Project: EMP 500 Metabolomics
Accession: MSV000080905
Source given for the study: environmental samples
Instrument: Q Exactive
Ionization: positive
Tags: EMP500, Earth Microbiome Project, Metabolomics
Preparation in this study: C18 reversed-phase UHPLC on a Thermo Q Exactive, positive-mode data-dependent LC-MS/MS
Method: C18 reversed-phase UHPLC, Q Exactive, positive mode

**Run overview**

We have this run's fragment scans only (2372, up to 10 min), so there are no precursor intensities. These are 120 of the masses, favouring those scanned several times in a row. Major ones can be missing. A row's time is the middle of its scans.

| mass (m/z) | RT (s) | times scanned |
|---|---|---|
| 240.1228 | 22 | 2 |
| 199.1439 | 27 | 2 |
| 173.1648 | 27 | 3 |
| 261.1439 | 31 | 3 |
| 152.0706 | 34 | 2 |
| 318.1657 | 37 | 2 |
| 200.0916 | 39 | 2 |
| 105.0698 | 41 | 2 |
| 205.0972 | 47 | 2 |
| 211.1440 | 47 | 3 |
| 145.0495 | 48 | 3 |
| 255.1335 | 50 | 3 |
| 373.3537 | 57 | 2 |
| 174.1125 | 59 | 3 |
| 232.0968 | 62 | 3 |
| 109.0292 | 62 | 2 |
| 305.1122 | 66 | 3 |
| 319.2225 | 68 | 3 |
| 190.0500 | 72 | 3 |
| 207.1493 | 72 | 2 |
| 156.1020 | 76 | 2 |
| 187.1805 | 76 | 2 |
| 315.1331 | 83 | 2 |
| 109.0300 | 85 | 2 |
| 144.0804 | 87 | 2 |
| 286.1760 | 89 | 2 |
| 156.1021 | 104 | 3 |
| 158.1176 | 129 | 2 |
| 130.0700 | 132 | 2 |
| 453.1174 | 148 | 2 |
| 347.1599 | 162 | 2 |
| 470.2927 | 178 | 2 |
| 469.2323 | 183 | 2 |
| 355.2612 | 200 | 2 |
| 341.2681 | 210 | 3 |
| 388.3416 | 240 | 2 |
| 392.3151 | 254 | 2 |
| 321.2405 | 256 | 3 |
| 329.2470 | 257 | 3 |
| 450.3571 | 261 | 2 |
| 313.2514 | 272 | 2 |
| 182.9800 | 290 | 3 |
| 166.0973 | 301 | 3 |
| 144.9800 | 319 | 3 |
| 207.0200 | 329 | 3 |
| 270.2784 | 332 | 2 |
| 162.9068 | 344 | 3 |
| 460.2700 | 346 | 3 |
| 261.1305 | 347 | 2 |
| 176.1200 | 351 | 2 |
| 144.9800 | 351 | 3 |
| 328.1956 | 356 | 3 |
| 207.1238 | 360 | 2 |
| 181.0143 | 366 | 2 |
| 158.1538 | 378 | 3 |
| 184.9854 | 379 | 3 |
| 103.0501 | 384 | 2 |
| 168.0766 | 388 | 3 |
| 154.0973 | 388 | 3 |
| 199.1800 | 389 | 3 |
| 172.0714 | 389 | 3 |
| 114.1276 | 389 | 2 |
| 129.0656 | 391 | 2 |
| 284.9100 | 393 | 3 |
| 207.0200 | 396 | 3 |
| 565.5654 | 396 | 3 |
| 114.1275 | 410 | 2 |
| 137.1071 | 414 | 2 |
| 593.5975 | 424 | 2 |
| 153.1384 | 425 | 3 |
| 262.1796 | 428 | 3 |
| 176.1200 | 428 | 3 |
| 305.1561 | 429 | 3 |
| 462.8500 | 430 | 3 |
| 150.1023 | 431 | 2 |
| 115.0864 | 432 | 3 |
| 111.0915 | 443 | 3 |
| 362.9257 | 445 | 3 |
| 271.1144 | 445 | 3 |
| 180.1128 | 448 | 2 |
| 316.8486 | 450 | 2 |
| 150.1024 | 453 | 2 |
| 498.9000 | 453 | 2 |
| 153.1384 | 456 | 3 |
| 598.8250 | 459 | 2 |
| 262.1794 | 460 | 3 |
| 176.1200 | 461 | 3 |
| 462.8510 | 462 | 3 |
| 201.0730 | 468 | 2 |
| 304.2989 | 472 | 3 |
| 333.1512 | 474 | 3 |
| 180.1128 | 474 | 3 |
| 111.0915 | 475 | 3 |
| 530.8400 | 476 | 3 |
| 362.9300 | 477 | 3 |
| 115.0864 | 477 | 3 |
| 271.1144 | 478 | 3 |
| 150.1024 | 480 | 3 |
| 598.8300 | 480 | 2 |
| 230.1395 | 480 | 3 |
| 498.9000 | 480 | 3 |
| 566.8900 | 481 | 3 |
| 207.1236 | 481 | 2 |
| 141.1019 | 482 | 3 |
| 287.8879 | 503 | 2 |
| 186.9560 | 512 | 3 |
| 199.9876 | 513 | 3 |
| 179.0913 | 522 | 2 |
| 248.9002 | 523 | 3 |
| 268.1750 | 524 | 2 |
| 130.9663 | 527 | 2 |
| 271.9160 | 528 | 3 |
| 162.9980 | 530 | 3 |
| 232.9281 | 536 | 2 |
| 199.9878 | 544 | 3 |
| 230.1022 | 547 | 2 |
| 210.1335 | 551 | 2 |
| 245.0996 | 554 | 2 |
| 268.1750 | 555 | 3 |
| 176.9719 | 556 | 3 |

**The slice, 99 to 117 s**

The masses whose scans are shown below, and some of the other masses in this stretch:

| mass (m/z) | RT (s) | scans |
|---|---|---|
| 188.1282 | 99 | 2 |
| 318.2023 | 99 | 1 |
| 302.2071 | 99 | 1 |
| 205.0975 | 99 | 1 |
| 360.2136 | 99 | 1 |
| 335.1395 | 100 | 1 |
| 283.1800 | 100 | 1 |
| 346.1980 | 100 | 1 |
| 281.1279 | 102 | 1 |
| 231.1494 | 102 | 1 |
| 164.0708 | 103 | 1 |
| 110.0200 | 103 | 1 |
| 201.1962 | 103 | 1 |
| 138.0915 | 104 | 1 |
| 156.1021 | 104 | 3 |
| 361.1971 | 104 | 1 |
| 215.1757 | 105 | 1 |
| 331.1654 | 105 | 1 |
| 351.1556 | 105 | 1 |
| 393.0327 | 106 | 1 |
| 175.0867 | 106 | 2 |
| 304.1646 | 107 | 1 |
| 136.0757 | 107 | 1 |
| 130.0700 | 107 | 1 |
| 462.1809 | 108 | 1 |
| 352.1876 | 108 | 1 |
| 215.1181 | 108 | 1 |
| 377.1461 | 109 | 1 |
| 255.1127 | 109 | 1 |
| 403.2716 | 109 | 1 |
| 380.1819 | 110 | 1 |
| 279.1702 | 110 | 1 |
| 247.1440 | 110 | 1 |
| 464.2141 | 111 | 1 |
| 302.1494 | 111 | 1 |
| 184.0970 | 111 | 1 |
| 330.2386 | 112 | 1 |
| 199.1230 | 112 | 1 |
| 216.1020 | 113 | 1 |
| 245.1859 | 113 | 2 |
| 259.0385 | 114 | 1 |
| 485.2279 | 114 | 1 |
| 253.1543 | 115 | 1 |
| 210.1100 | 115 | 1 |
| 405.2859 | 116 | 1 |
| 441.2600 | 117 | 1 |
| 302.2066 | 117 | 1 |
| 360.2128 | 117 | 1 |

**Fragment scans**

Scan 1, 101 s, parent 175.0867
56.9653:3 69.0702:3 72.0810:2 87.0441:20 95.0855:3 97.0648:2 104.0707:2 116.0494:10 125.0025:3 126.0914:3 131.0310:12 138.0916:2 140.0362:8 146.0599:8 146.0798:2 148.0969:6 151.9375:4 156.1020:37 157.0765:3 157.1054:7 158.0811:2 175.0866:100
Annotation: Ion formula C10H11N2O+; adduct and structure open. This scan alone may not settle the call.

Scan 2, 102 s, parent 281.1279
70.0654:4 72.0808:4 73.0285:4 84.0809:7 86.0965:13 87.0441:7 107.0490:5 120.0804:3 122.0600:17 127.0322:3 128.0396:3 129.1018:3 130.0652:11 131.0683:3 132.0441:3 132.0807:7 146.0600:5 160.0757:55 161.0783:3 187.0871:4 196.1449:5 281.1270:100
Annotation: C17H17N2O2+; most likely C17H16N2O2 as [M+H]+. No structure assigned.
Peak formulas, by exact mass:
281.1270 C17H17N2O2+ (precursor)
187.0871 C11H11N2O+ (loss of C6H6O)
160.0757 C10H10NO+ (loss of C7H7NO)
146.0600 C9H8NO+ (loss of C8H9NO)
132.0807 C9H10N+ (loss of C8H7NO2)
132.0441 C8H6NO+ (loss of C9H11NO)
130.0652 C9H8N+ (loss of C8H9NO2)
122.0600 C7H8NO+ (loss of C10H9NO)
120.0804 C8H10N+ (loss of C9H7NO2)
107.0490 C7H7O+ (loss of C10H10N2O)
87.0441 C4H7O2+ (loss of C13H10N2)
84.0809 C5H10N+ (loss of C12H7NO2)
73.0285 C3H5O2+
72.0808 C4H10N+
70.0654 C4H8N+

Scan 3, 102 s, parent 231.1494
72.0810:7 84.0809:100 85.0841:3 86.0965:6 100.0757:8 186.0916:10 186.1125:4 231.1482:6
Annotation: Ion formula probably C14H19N2O+.
Peak formulas, by exact mass:
231.1482 C14H19N2O+ (precursor)
186.0916 C12H12NO+ (loss of C2H7N)
100.0757 C5H10NO+ (loss of C9H9N)
86.0965 C5H12N+ (loss of C9H7NO)
84.0809 C5H10N+ (loss of C9H9NO)
72.0810 C4H10N+ (loss of C10H9NO)

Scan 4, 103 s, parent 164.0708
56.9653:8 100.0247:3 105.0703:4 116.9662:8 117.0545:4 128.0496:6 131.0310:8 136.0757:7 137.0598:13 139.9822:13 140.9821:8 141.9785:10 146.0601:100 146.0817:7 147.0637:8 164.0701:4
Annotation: C9H10NO2+; most likely C9H9NO2 as [M+H]+. No structure assigned.
Peak formulas, by exact mass:
164.0701 C9H10NO2+ (precursor)
146.0601 C9H8NO+ (loss of H2O)
137.0598 C8H9O2+ (loss of HCN)
136.0757 C8H10NO+ (loss of CO)
128.0496 C9H6N+ (loss of 2 H2O)
Ranked candidates for C9H9NO2 [M+H]+:
3-hydroxy-3-methyloxindole, CC1(O)C(=O)Nc2ccccc21 0.23
2-(ethylideneamino)benzoic acid, CC=Nc1ccccc1C(=O)O 0.03
other 0.74

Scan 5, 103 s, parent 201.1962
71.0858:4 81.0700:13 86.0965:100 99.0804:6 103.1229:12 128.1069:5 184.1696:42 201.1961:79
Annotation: [M+H]+ of C11H24N2O; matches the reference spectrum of CCCCCC(=O)NCCCCCN.
Peak formulas, by exact mass:
201.1961 C11H25N2O+ (precursor)
184.1696 C11H22NO+ (loss of NH3)
128.1069 C7H14NO+ (piece *CNC(=O)CCCCC)
103.1229 C5H15N2+ (piece *NCCCCCN)
99.0804 C6H11O+ (piece *C(=O)CCCCC)
86.0965 C5H12N+ (piece *CCCCCN)
81.0700 C6H9+
71.0858 C5H11+ (piece *CCCCC)

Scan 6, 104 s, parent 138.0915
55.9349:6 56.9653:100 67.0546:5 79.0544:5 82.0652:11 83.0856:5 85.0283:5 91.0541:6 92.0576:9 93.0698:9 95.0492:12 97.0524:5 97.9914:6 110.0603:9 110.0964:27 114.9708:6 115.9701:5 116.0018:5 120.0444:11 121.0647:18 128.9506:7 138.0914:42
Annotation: Ion formula C8H12NO+; adduct and structure open. Some main peaks are unassigned, so the spectrum may be mixed.

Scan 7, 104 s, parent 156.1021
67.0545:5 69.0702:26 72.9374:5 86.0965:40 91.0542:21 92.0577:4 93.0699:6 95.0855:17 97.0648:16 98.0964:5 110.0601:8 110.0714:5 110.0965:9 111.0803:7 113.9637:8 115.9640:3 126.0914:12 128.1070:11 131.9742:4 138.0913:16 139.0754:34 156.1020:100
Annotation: Ion formula C8H14NO2+; adduct and structure open.
Peak formulas, by exact mass:
156.1020 C8H14NO2+ (precursor)
139.0754 C8H11O2+ (loss of NH3)
138.0913 C8H12NO+ (loss of H2O)
128.1070 C7H14NO+ (loss of CO)
126.0914 C7H12NO+ (loss of CH2O)
111.0803 C7H11O+ (loss of CH3NO)
110.0965 C7H12N+ (loss of CH2O2)
110.0601 C6H8NO+ (loss of C2H6O)
98.0964 C6H12N+ (loss of C2H2O2)
97.0648 C6H9O+ (loss of C2H5NO)
95.0855 C7H11+ (loss of CH3NO2)
93.0699 C7H9+ (loss of CH5NO2)
91.0542 C7H7+
86.0965 C5H12N+ (loss of C3H2O2)
69.0702 C5H9+ (loss of C3H5NO2)
67.0545 C5H7+ (loss of C3H7NO2)

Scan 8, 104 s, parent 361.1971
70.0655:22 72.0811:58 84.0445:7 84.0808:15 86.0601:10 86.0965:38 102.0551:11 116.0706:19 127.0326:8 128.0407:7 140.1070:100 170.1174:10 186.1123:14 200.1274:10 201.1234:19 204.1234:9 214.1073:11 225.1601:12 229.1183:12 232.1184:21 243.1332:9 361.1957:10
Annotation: Ion formula probably C16H29N2O7+.
Peak formulas, by exact mass:
361.1957 C16H29N2O7+ (precursor)
243.1332 C11H19N2O4+ (loss of C5H10O3)
232.1184 C10H18NO5+ (loss of C6H11NO2)
229.1183 C10H17N2O4+ (loss of C6H12O3)
225.1601 C12H21N2O2+ (loss of C4H8O5)
214.1073 C10H16NO4+ (loss of C6H13NO3)
204.1234 C9H18NO4+ (loss of C7H11NO3)
201.1234 C9H17N2O3+ (loss of C7H12O4)
200.1274 C10H18NO3+ (loss of C6H11NO4)
186.1123 C9H16NO3+ (loss of C7H13NO4)
170.1174 C9H16NO2+ (loss of C7H13NO5)
140.1070 C8H14NO+
116.0706 C5H10NO2+
102.0551 C4H8NO2+
86.0965 C5H12N+
86.0601 C4H8NO+
84.0808 C5H10N+
84.0445 C4H6NO+
72.0811 C4H10N+
70.0655 C4H8N+

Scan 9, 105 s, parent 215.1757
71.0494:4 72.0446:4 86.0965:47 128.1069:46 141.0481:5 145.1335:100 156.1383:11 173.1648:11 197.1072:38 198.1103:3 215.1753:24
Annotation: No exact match. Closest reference: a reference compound, CCC(=O)NCCCCCNC(C)=O ([M+H]+ 201.1598), shifted by +14.0157 (+CH2). So [M+H]+ of C11H22N2O2. Probably one more CH2 (methylated form or homolog); the site is not known. The formula is firmer than the structure.
Peak formulas, by exact mass:
215.1753 C11H23N2O2+ (precursor)
173.1648 C9H21N2O+ (loss of C2H2O)
156.1383 C9H18NO+ (loss of C2H5NO)
145.1335 C7H17N2O+ (loss of C4H6O)
128.1069 C7H14NO+ (loss of C4H9NO)
86.0965 C5H12N+ (loss of C6H11NO2)
72.0446 C3H6NO+ (loss of C8H17NO)
71.0494 C4H7O+ (loss of C7H16N2O)

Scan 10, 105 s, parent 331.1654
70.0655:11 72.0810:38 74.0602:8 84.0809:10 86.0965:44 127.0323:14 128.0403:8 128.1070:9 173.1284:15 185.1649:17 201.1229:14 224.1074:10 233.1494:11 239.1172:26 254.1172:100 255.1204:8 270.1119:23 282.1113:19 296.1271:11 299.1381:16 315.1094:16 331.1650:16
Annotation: Ranked ion formulas (unconfirmed): C18H23N2O4+ 0.54. The first would be C18H22N2O4 as [M+H]+. Assuming C18H23N2O4+: peaks explained: 299.1381 C17H19N2O3+, 296.1271 C18H18NO3+, 282.1113 C17H16NO3+, 270.1119 C16H16NO3+, 254.1172 C16H16NO2+, 239.1172 C15H15N2O+, 224.1074 C15H14NO+, 201.1229 C9H17N2O3+, 173.1284 C8H17N2O2+, 128.1070 C7H14NO+, 86.0965 C5H12N+, 84.0809 C5H10N+, 74.0602 C3H8NO+, 72.0810 C4H10N+, 70.0655 C4H8N+.

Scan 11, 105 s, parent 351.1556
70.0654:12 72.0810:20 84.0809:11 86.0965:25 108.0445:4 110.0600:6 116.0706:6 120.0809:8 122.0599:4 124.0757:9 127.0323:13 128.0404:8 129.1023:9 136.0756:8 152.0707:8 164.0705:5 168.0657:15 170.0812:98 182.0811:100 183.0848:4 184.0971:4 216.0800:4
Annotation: C17H23N2O6+; most likely C17H22N2O6 as [M+H]+. No structure assigned. This scan alone may not settle the call.
Peak formulas, by exact mass:
216.0800 C16H10N+
184.0971 C9H14NO3+ (loss of C8H9NO3)
182.0811 C9H12NO3+ (loss of C8H11NO3)
170.0812 C8H12NO3+ (loss of C9H11NO3)
168.0657 C8H10NO3+ (loss of C9H13NO3)
164.0705 C9H10NO2+ (loss of C8H13NO4)
152.0707 C8H10NO2+ (loss of C9H13NO4)
136.0756 C8H10NO+
129.1023 C6H13N2O+
124.0757 C7H10NO+
120.0809 C8H10N+
116.0706 C5H10NO2+
110.0600 C6H8NO+
86.0965 C5H12N+
84.0809 C5H10N+
72.0810 C4H10N+
70.0654 C4H8N+

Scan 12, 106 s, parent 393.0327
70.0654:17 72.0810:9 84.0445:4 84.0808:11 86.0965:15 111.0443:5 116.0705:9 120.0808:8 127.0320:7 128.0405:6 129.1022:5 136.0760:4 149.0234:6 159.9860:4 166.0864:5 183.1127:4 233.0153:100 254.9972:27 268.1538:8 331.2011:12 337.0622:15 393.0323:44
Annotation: Small ions: 120.0808 C8H10N+, 116.0705 C5H10NO2+, 86.0965 C5H12N+, 84.0808 C5H10N+, 72.0810 C4H10N+, 70.0654 C4H8N+. Possible markers: 70.0654 (proline immonium).

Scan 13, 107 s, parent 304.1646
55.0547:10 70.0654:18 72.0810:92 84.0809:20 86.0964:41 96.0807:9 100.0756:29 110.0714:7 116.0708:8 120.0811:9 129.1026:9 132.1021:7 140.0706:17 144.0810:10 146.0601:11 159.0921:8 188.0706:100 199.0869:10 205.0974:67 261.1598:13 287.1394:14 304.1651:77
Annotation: Tentative: Val-trp (C16H21N3O3, [M+H]+), [nH]1cc(CC(NC(=O)C(N)C(C)C)C(=O)O)c2ccccc12, or a close isomer. (Carboxylic acids and derivatives).
Peak formulas, by exact mass:
304.1651 C16H22N3O3+ (precursor)
287.1394 C16H19N2O3+ (loss of NH3)
205.0974 C11H13N2O2+ (loss of C5H9NO)
188.0706 C11H10NO2+ (loss of C5H12N2O)
159.0921 C10H11N2+ (loss of C6H11NO3)
146.0601 C9H8NO+ (loss of C7H14N2O2)
144.0810 C10H10N+ (loss of C6H12N2O3)
129.1026 C6H13N2O+ (loss of C10H9NO2)
120.0811 C8H10N+ (loss of C8H12N2O3)
116.0708 C5H10NO2+ (loss of C11H12N2O)
110.0714 C5H8N3+ (loss of C11H14O3)
86.0964 C5H12N+
84.0809 C5H10N+
72.0810 C4H10N+
70.0654 C4H8N+
55.0547 C4H7+

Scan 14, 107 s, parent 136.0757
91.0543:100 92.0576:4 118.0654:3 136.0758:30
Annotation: Ion formula C8H10NO+; adduct and structure open.
Peak formulas, by exact mass:
136.0758 C8H10NO+ (precursor)
91.0543 C7H7+ (loss of CH3NO)

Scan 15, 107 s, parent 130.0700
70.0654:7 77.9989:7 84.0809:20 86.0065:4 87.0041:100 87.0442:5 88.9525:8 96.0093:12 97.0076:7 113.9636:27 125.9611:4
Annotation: Small ions: 84.0809 C5H10N+, 70.0654 C4H8N+. Possible markers: 84.0809 (lysine or pipecolate immonium).

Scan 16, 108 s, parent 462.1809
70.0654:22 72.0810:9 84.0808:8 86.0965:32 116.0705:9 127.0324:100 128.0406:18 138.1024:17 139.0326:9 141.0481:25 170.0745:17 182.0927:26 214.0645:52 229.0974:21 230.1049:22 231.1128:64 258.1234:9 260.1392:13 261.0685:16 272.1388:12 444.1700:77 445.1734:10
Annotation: Losses from the precursor: H2O to 444.1700. Small ions: 116.0705 C5H10NO2+, 86.0965 C5H12N+, 84.0808 C5H10N+, 72.0810 C4H10N+, 70.0654 C4H8N+. Possible markers: 86.0965 (leucine or isoleucine immonium), 70.0654 (proline immonium).

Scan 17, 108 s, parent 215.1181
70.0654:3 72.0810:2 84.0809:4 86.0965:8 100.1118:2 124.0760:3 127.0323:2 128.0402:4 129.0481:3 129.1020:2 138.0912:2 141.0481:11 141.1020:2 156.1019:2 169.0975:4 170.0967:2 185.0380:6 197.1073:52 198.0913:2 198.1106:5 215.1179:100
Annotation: C13H15N2O+; most likely C13H14N2O as [M+H]+. No structure assigned.
Peak formulas, by exact mass:
215.1179 C13H15N2O+ (precursor)
198.0913 C13H12NO+ (loss of NH3)
197.1073 C13H13N2+ (loss of H2O)
124.0760 C7H10NO+ (loss of C6H5N)
84.0809 C5H10N+ (loss of C8H5NO)
70.0654 C4H8N+ (loss of C9H7NO)
Ranked candidates for C13H14N2O [M+H]+:
Velnacrine, Nc1c2c(nc3ccccc13)CCCC2O 0.08
Hydroxytacrine, Nc1c2c(nc3ccccc13)C(O)CCC2 0.07
other 0.85

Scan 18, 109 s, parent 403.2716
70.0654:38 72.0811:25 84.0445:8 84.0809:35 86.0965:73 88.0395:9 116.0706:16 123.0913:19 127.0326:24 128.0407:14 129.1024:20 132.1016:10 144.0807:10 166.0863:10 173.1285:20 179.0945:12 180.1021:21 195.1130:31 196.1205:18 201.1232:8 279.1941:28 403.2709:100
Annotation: Small ions: 144.0807 C10H10N+, 129.1024 C6H13N2O+, 123.0913 C7H11N2+, 116.0706 C5H10NO2+, 88.0395 C3H6NO2+, 86.0965 C5H12N+, 84.0809 C5H10N+, 84.0445 C4H6NO+, 72.0811 C4H10N+, 70.0654 C4H8N+. Possible markers: 86.0965 (leucine or isoleucine immonium), 84.0809 (lysine or pipecolate immonium), 70.0654 (proline immonium).

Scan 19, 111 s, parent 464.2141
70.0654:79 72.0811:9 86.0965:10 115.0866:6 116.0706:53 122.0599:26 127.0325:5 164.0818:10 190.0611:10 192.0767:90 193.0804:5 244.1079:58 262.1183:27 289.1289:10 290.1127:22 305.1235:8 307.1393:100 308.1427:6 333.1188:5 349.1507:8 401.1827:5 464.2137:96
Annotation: C21H30N5O7+; most likely C21H29N5O7 as [M+H]+. No structure assigned. Class: Carboxylic acids and derivatives.
Peak formulas, by exact mass:
464.2137 C21H30N5O7+ (precursor)
401.1827 C20H25N4O5+ (loss of CH5NO2)
349.1507 C16H21N4O5+ (loss of C5H9NO2)
333.1188 C15H17N4O5+ (loss of C6H13NO2)
307.1393 C14H19N4O4+ (loss of C7H11NO3)
305.1235 C14H17N4O4+ (loss of C7H13NO3)
290.1127 C14H16N3O4+ (loss of C7H14N2O3)
262.1183 C13H16N3O3+
244.1079 C13H14N3O2+
192.0767 C9H10N3O2+
190.0611 C9H8N3O2+
164.0818 C8H10N3O+
122.0599 C7H8NO+
116.0706 C5H10NO2+
115.0866 C5H11N2O+
86.0965 C5H12N+
72.0811 C4H10N+
70.0654 C4H8N+

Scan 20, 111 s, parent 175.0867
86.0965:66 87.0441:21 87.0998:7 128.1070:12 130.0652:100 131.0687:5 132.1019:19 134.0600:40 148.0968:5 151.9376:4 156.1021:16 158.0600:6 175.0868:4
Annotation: Ion formula C10H11N2O+; adduct and structure open. Class: Indoles and derivatives.
Peak formulas, by exact mass:
175.0868 C10H11N2O+ (precursor)
158.0600 C10H8NO+ (loss of NH3)
134.0600 C8H8NO+ (loss of C2H3N)
130.0652 C9H8N+ (loss of CH3NO)

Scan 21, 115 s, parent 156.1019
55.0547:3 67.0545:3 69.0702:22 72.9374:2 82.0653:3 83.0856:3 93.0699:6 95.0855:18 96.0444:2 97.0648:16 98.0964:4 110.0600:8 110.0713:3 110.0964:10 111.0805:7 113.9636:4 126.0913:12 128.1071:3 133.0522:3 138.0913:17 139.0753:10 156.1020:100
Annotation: Ion formula C8H14NO2+; adduct and structure open.
Peak formulas, by exact mass:
156.1020 C8H14NO2+ (precursor)
139.0753 C8H11O2+ (loss of NH3)
138.0913 C8H12NO+ (loss of H2O)
128.1071 C7H14NO+ (loss of CO)
126.0913 C7H12NO+ (loss of CH2O)
111.0805 C7H11O+ (loss of CH3NO)
110.0964 C7H12N+ (loss of CH2O2)
110.0600 C6H8NO+ (loss of C2H6O)
98.0964 C6H12N+ (loss of C2H2O2)
97.0648 C6H9O+ (loss of C2H5NO)
96.0444 C5H6NO+ (loss of C3H8O)
95.0855 C7H11+ (loss of CH3NO2)
93.0699 C7H9+ (loss of CH5NO2)
83.0856 C6H11+ (loss of C2H3NO2)
82.0653 C5H8N+ (loss of C3H6O2)
69.0702 C5H9+ (loss of C3H5NO2)
67.0545 C5H7+ (loss of C3H7NO2)
55.0547 C4H7+ (loss of C4H7NO2)

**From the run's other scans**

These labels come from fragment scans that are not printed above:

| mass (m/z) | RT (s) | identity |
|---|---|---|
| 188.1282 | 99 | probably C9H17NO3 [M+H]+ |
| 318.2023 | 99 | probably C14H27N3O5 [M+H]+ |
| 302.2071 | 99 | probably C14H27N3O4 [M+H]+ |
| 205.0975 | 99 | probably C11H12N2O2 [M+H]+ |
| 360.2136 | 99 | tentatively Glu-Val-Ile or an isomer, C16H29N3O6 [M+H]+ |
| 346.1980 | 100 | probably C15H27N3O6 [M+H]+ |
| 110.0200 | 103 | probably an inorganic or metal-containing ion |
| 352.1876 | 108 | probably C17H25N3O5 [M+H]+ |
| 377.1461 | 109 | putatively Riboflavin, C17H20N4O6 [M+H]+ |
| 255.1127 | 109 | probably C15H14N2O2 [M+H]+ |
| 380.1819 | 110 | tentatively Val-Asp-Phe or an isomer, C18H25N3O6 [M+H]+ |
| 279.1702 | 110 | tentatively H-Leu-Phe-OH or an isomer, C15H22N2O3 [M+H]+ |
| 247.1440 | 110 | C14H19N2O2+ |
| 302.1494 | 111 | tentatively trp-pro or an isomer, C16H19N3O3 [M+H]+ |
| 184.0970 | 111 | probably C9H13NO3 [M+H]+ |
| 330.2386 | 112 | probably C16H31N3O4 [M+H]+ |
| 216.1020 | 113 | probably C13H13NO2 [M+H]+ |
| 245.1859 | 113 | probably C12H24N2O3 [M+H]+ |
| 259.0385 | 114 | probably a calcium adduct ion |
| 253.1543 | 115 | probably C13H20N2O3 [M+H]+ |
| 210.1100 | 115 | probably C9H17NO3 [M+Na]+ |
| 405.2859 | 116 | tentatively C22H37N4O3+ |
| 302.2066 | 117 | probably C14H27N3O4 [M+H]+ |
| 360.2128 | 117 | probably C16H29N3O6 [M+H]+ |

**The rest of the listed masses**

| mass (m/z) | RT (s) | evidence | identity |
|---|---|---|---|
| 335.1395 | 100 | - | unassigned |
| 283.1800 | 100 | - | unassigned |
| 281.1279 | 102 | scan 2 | probably C17H16N2O2 [M+H]+ |
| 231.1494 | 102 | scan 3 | tentatively C14H19N2O+ |
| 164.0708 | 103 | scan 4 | probably C9H9NO2 [M+H]+ |
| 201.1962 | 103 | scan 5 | putatively CCCCCC(=O)NCCCCCN, C11H24N2O [M+H]+ |
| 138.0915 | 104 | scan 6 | probably C8H12NO+ (the spectrum may be mixed) |
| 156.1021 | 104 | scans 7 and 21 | C8H14NO2+ |
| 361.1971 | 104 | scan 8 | tentatively C16H29N2O7+ |
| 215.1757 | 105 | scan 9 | probably C11H22N2O2 [M+H]+ |
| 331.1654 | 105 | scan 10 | unassigned |
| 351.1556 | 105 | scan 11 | probably C17H22N2O6 [M+H]+ |
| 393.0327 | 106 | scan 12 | unassigned |
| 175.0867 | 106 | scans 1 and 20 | probably C10H11N2O+ |
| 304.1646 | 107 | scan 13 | tentatively Val-trp or an isomer, C16H21N3O3 [M+H]+ |
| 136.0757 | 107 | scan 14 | C8H10NO+ |
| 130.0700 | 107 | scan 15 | unassigned |
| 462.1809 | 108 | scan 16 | unassigned |
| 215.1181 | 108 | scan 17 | probably C13H14N2O [M+H]+ |
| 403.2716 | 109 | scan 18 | unassigned |
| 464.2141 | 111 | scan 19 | probably C21H29N5O7 [M+H]+ |
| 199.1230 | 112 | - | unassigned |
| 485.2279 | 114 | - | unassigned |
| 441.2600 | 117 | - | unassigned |